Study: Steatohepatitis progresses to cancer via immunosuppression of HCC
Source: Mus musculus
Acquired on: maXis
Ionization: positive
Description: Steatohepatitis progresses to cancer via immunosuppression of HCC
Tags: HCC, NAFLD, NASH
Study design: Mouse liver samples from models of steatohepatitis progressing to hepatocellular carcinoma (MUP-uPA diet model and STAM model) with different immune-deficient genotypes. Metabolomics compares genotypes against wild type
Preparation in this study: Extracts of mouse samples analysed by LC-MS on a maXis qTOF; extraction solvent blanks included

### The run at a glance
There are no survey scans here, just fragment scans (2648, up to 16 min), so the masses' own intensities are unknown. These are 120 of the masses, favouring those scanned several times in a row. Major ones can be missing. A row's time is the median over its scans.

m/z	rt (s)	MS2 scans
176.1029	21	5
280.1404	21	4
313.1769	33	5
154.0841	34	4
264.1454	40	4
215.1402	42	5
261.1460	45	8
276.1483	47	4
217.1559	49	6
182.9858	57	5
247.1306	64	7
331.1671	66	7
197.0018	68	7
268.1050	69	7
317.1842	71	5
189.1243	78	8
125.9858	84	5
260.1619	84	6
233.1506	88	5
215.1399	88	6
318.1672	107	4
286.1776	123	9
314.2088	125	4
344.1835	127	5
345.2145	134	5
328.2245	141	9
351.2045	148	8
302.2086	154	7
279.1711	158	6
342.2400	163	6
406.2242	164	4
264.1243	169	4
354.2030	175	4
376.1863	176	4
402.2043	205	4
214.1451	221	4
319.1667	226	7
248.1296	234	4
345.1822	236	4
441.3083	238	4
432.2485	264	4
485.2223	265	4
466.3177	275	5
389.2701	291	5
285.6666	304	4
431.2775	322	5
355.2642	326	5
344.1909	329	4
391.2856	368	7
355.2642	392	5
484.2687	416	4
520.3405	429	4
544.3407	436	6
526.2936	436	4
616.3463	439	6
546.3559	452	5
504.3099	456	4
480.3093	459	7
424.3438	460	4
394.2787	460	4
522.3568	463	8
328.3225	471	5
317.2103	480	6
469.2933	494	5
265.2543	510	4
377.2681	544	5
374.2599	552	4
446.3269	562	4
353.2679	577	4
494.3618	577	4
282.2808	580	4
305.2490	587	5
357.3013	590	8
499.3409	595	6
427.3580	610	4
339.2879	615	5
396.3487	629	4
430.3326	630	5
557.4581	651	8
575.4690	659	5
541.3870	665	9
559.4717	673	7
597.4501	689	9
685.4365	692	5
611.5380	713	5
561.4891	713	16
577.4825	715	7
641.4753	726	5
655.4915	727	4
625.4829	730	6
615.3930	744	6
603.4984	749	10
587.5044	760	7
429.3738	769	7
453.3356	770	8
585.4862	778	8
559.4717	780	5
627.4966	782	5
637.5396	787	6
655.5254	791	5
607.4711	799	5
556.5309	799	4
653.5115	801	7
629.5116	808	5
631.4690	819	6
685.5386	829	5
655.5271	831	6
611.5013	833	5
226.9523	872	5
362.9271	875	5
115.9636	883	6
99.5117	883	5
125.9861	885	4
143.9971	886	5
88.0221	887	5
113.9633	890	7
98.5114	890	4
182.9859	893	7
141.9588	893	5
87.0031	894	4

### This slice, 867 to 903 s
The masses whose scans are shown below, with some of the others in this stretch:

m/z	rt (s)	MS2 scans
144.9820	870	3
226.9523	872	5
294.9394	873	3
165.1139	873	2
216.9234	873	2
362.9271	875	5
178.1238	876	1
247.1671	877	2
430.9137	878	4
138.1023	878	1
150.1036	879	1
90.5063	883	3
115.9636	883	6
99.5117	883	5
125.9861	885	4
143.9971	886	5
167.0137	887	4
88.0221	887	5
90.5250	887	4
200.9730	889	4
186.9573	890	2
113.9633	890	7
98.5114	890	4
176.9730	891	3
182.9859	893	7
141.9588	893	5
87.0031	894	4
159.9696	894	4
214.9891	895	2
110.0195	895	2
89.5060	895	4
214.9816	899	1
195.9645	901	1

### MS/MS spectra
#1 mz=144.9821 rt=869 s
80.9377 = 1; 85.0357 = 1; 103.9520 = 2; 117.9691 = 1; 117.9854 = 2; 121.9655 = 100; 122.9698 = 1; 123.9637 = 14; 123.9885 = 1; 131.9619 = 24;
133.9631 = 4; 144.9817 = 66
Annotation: Reads as inorganic or metal-containing ion.

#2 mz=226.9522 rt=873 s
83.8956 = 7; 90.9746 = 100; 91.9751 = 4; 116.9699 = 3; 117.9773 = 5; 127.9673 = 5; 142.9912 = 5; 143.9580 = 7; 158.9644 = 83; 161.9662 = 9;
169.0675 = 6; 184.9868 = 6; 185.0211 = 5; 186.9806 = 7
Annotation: Reads as salt cluster ion.

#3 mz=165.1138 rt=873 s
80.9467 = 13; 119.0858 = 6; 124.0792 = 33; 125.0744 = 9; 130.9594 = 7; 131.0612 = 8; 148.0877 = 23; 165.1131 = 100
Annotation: Best ion formula, uncertain: C8H13N4+. A better scan would help confirm this.

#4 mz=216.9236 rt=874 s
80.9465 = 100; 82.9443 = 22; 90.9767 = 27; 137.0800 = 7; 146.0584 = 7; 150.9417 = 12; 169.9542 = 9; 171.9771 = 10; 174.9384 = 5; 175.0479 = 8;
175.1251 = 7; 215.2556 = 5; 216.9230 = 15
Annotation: Probably not a sample metabolite as such: salt cluster ion, C2O2ClF3Na3+.

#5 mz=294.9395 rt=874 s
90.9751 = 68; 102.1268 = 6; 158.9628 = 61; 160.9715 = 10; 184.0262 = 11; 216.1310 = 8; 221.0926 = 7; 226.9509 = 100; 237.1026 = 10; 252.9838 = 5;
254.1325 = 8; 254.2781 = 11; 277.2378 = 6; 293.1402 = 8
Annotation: Reads as salt cluster ion.

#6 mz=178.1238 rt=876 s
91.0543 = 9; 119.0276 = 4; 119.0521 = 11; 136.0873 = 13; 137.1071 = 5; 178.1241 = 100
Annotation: Best ion formula, uncertain: C11H16NO+. A better scan would help confirm this.

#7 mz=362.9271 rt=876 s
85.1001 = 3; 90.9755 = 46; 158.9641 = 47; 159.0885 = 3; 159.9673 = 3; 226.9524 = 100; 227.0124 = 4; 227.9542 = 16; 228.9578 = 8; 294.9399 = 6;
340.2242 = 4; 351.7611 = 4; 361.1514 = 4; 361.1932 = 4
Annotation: Reads as salt cluster ion.

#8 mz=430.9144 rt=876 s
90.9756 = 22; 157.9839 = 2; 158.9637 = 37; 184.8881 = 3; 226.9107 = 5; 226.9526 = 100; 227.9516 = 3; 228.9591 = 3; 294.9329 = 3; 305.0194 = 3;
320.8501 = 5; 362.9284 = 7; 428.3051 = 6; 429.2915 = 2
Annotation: Reads as salt cluster ion.

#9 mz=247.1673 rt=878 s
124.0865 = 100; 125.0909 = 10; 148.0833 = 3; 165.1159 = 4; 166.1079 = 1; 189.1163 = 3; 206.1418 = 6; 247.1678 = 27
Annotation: Composition C12H19N6+; not identified further. A better scan would help confirm this.
Peak formulas, by exact mass: 124.0865: C6H10N3+

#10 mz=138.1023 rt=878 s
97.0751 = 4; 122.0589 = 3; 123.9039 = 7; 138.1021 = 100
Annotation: Best ion formula, uncertain: C7H12N3+. A better scan would help confirm this.

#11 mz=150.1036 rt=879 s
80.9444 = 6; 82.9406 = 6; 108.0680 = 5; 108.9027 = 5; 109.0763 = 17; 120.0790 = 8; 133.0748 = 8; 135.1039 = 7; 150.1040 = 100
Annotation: Best ion formula, uncertain: C8H12N3+.

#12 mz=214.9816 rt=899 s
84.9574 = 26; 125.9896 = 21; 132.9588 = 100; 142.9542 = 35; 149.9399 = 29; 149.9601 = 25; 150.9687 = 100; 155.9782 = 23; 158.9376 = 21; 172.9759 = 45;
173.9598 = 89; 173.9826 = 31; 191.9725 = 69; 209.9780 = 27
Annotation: Reads as inorganic or metal-containing ion.

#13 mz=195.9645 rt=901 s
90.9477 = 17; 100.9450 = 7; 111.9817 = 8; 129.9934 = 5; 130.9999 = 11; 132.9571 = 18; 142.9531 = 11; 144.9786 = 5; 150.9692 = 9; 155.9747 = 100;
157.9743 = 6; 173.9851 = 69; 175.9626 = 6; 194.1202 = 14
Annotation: Reads as inorganic or metal-containing ion. A better scan would help confirm this.

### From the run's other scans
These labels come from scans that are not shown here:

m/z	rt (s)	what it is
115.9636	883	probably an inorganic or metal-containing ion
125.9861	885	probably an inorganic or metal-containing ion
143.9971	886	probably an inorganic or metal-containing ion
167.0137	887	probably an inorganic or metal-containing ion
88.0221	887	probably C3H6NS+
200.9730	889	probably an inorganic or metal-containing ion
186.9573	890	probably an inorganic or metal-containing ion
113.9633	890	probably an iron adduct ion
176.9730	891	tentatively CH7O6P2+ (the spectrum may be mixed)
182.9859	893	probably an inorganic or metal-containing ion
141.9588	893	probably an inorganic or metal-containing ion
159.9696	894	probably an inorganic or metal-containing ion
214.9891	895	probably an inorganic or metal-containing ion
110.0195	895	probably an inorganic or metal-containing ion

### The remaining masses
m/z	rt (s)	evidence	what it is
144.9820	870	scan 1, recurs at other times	probably an inorganic or metal-containing ion (perhaps background, or a peak's tail)
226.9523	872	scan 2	probably a salt cluster ion
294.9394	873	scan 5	probably a salt cluster ion
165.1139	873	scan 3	tentatively C8H13N4+
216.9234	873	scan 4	probably a salt cluster ion
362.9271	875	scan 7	probably a salt cluster ion
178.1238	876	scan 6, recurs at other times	tentatively C11H16NO+ (perhaps background, or a peak's tail)
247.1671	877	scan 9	probably C12H19N6+
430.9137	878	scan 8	probably a salt cluster ion
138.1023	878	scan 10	tentatively C7H12N3+
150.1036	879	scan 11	tentatively C8H12N3+
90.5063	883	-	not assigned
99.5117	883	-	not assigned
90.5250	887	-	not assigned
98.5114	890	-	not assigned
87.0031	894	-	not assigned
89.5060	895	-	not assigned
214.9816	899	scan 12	probably an inorganic or metal-containing ion
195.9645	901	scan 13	probably an inorganic or metal-containing ion